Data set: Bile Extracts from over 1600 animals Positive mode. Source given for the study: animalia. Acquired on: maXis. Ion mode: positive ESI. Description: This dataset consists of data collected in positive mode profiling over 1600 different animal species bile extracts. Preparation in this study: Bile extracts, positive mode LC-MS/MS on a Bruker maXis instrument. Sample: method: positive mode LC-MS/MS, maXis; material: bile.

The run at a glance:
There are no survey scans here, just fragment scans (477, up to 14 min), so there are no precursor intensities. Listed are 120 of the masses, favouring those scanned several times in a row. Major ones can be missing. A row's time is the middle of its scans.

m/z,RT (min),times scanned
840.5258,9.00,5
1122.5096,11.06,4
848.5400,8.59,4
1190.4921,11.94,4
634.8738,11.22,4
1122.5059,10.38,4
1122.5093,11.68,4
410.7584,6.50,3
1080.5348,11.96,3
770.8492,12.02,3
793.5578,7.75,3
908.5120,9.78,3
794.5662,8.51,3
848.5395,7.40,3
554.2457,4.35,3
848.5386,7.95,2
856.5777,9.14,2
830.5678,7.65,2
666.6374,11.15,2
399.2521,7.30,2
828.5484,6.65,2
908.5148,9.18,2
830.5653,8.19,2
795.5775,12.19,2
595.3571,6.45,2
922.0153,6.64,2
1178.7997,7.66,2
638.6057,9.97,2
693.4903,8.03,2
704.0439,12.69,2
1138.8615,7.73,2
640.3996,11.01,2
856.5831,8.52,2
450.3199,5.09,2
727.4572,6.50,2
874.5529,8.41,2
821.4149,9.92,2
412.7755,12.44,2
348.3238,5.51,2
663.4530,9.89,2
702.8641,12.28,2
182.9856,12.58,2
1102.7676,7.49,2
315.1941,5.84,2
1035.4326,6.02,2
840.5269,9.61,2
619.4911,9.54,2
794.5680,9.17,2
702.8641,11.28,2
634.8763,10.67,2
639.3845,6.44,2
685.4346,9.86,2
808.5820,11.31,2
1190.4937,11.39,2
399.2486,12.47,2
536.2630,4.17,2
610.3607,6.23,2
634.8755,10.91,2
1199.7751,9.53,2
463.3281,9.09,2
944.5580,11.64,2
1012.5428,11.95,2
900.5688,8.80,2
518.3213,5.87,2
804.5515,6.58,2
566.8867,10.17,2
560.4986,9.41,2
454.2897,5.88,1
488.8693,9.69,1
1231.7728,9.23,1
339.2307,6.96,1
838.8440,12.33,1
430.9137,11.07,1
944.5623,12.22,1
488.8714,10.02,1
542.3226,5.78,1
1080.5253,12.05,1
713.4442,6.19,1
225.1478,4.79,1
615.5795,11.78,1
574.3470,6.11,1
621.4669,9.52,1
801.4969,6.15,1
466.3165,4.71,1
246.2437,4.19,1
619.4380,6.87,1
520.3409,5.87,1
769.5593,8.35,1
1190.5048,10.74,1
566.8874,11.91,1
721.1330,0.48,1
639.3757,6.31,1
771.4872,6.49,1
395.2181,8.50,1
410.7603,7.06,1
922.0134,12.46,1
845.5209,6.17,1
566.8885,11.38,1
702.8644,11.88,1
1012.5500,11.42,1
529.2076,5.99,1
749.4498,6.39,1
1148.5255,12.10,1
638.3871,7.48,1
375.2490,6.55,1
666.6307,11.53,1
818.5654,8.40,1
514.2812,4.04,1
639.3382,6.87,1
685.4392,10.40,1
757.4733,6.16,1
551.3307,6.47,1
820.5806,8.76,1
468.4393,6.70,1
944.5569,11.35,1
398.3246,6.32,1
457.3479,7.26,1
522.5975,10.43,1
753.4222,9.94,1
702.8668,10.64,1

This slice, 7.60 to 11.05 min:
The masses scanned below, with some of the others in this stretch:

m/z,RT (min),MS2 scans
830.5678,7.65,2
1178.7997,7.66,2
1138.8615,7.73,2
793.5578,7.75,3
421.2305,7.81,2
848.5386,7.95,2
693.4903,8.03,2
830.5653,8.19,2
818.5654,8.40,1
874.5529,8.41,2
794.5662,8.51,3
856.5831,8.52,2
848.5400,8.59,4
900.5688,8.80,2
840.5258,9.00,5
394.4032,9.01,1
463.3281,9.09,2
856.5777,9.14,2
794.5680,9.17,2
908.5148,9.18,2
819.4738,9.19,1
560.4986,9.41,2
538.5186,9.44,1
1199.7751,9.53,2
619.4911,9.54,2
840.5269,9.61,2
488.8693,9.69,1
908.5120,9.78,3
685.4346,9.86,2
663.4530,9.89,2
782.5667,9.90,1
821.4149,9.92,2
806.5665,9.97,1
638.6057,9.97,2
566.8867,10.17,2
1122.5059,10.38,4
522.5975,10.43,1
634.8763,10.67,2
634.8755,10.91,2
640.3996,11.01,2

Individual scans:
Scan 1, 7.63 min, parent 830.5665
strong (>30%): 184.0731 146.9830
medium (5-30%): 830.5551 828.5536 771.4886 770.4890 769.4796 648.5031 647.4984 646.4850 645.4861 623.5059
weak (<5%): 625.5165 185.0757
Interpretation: Ion formula C46H82NNaO8P+; adduct and structure open. Likely class: Glycerophospholipids.
Assigned peaks: 771.4886 C43H73NaO8P+ loss of C3H9N; 830.5551 C46H82NNaO8P+ precursor

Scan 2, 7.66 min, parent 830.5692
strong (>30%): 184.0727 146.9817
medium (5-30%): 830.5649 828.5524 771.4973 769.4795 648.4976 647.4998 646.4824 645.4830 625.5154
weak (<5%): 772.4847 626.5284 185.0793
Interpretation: Ion formula C46H82NNaO8P+; adduct and structure open. Likely class: Glycerophospholipids.
Assigned peaks: 771.4973 C43H73NaO8P+ loss of C3H9N; 772.4847 C42H72NNaO8P+ loss of C4H10; 830.5649 C46H82NNaO8P+ precursor

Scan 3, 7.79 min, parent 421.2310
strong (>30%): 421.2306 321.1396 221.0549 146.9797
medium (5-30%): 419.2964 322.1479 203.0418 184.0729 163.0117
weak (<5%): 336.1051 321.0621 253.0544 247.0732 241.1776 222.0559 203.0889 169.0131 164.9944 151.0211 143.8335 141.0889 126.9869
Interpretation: C18H39NaO7P+; most likely C18H39O7P as [M+Na]+. No structure assigned. Likely class: Organic phosphoric acids and derivatives.
Assigned peaks: 163.0117 C3H9NaO4P+; 203.0418 C6H13NaO4P+; 321.1396 C12H27NaO6P+; 421.2306 C18H39NaO7P+ precursor
Structure candidates for C18H39O7P [M+Na]+, most likely first: Tri(butoxyethyl)phosphate, CCCCOCCOP(=O)(OCCOCCCC)OCCOCCCC (17%); none of these (83%)

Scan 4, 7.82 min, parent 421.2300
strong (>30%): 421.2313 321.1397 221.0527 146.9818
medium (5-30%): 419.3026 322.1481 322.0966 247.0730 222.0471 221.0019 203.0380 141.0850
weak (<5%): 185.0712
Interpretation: C18H39NaO7P+; most likely C18H39O7P as [M+Na]+. No structure assigned. Likely class: Organic phosphoric acids and derivatives.
Assigned peaks: 321.1397 C12H27NaO6P+; 421.2313 C18H39NaO7P+ precursor
Structure candidates for C18H39O7P [M+Na]+, most likely first: Tri(butoxyethyl)phosphate, CCCCOCCOP(=O)(OCCOCCCC)OCCOCCCC (17%); none of these (83%)

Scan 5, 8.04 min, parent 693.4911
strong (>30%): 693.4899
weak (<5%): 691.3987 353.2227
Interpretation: Ion formula C38H70NaO9+; adduct and structure open. Another ion of the same compound would help confirm this.

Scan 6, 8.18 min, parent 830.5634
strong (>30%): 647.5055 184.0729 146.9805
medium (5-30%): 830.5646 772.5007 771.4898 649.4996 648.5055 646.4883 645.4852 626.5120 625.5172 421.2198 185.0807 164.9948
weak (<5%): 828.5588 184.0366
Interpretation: Ion formula C46H82NNaO8P+; adduct and structure open. Likely class: Glycerophospholipids.
Assigned peaks: 185.0807 C9H13O4+; 771.4898 C43H73NaO8P+ loss of C3H9N

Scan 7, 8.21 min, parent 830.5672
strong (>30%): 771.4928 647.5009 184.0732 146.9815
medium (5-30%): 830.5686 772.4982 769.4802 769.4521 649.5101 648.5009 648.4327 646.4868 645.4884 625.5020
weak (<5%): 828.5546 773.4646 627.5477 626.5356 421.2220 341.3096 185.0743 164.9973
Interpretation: Ion formula C46H82NNaO8P+; adduct and structure open. Likely class: Glycerophospholipids.
Assigned peaks: 771.4928 C43H73NaO8P+ loss of C3H9N; 830.5686 C46H82NNaO8P+ precursor

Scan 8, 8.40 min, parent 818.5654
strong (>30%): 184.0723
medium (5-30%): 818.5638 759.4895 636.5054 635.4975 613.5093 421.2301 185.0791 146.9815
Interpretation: Ion formula C45H82NNaO8P+; adduct and structure open. Likely class: Glycerophospholipids.
Assigned peaks: 759.4895 C42H73NaO8P+ loss of C3H9N; 818.5638 C45H82NNaO8P+ precursor

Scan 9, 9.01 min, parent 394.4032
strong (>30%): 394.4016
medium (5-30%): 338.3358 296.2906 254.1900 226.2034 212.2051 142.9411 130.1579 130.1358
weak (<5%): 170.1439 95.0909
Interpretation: Best ion formula, uncertain: C26H52NO+.

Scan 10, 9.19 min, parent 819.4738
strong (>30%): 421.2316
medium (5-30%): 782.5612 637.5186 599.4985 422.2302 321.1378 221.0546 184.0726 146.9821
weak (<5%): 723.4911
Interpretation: Ion formula C36H78NaO14P2+; adduct and structure open. Likely class: Organic phosphoric acids and derivatives.

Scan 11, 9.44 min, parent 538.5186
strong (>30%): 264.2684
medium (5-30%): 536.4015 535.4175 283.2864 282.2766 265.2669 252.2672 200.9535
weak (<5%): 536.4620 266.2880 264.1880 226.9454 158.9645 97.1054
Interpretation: [M+H]+ of Cer 18:1;O2/16:0, C34H67NO3 (rule-based lipid annotation).
Assigned peaks: 252.2672 C17H34N+; 264.2684 C18H34N+; 282.2766 C18H36NO+

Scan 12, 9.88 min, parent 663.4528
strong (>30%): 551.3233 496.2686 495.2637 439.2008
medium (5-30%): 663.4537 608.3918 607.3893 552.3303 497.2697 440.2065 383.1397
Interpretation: Tris(2,4-di-tert-butylphenyl)phosphate, C42H63O4P, [M+H]+, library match (level 2). SMILES CC(C)(C)c1ccc(OP(=O)(Oc2ccc(C(C)(C)C)cc2C(C)(C)C)Oc2ccc(C(C)(C)C)cc2C(C)(C)C)c(C(C)(C)C)c1. Compound class: Organic phosphoric acids and derivatives.
Assigned peaks: 383.1397 C22H24O4P+; 439.2008 C26H32O4P+; 495.2637 C30H40O4P+; 607.3893 C38H56O4P+ loss of C4H8; 663.4537 C42H64O4P+ precursor

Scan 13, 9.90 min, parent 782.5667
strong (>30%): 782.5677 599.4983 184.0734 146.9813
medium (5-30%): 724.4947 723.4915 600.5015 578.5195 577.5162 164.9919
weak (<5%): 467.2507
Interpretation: C42H82NNaO8P+; most likely C42H82NO8P as [M+Na]+. No structure assigned. Likely class: Glycerophospholipids.
Assigned peaks: 164.9919 C2H7NaO5P+; 467.2507 C23H41NaO6P+; 723.4915 C39H73NaO8P+ loss of C3H9N; 782.5677 C42H82NNaO8P+ precursor

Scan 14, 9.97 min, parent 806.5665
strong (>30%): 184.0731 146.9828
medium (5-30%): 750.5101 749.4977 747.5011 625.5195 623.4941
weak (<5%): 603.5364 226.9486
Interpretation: C46H81NO8P+; most likely C46H80NO8P as [M+H]+. No structure assigned. Likely class: Glycerophospholipids.
Assigned peaks: 603.5364 C39H71O4+; 750.5101 C42H73NO8P+ loss of C4H8

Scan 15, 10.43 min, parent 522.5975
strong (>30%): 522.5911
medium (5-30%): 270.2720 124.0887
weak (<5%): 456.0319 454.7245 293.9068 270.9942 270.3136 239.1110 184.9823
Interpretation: Best ion formula, uncertain: C36H76N+. This scan alone may not settle the call.

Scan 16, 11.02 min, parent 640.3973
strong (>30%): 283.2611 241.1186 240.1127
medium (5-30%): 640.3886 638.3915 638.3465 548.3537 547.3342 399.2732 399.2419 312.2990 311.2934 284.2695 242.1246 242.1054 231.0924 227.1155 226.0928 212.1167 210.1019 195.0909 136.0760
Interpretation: Tentatively CCCCCCCCCCCCc1ccc(Nc2ccc3ccccc3c2N=Nc2cc(C)c(N=Nc3ccccc3)cc2OC)cc1 or a related isomer (C42H49N5O, [M+H]+). Likely class: Naphthalenes.
Assigned peaks: 136.0760 C8H10NO+; 195.0909 C13H11N2+; 210.1019 C13H12N3+; 212.1167 C13H14N3+; 231.0924 C16H11N2+; 240.1127 C14H14N3O+; 284.2695 C16H34N3O+; 399.2419 C27H31N2O+

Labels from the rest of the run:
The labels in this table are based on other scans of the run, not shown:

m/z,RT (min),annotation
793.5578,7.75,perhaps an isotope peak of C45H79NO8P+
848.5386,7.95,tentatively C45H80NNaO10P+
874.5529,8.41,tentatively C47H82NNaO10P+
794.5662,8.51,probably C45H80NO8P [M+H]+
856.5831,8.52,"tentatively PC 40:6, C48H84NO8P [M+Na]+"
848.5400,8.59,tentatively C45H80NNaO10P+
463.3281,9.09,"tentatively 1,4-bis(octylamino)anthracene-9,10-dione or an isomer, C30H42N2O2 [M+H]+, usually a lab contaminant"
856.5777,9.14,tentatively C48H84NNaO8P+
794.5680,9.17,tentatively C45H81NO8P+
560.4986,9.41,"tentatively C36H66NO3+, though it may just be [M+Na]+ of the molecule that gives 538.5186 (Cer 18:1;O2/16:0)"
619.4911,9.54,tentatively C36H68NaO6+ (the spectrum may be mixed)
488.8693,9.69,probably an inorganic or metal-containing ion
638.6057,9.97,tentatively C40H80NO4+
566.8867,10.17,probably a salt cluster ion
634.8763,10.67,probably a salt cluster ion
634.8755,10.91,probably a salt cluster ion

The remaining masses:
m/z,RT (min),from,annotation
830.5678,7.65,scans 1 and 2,C46H82NNaO8P+
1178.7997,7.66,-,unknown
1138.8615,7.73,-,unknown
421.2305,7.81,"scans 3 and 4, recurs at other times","probably C18H39O7P [M+Na]+ (perhaps background, or a peak's tail)"
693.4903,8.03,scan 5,probably C38H70NaO9+
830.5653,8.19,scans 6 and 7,C46H82NNaO8P+
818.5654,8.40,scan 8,C45H82NNaO8P+
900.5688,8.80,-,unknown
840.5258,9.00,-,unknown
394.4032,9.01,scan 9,tentatively C26H52NO+
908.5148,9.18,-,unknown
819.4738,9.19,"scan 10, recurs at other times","C36H78NaO14P2+ (perhaps background, or a peak's tail)"
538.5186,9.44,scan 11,"Cer 18:1;O2/16:0, C34H67NO3 [M+H]+"
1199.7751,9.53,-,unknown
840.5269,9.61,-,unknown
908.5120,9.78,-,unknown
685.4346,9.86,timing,"probably [M+Na]+ of the molecule that gives 663.4530 (putatively Tris(2,4-di-tert-butylphenyl)phosphate), usually a lab contaminant"
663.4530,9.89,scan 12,"putatively Tris(2,4-di-tert-butylphenyl)phosphate, C42H63O4P [M+H]+, usually a lab contaminant"
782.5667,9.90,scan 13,probably C42H82NO8P [M+Na]+
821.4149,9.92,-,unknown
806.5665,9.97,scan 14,probably C46H80NO8P [M+H]+
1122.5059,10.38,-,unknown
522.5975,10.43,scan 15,tentatively C36H76N+
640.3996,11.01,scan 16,"tentatively CCCCCCCCCCCCc1ccc(Nc2ccc3ccccc3c2N=Nc2cc(C)c(N=Nc3ccccc3)cc2OC)cc1 or an isomer, C42H49N5O [M+H]+, usually a lab contaminant"

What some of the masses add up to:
- At 9.89 min, 2 masses probably come from one molecule, putatively Tris(2,4-di-tert-butylphenyl)phosphate (C42H63O4P), usually a lab contaminant: 663.4530 [M+H]+ and 685.4346 [M+Na]+.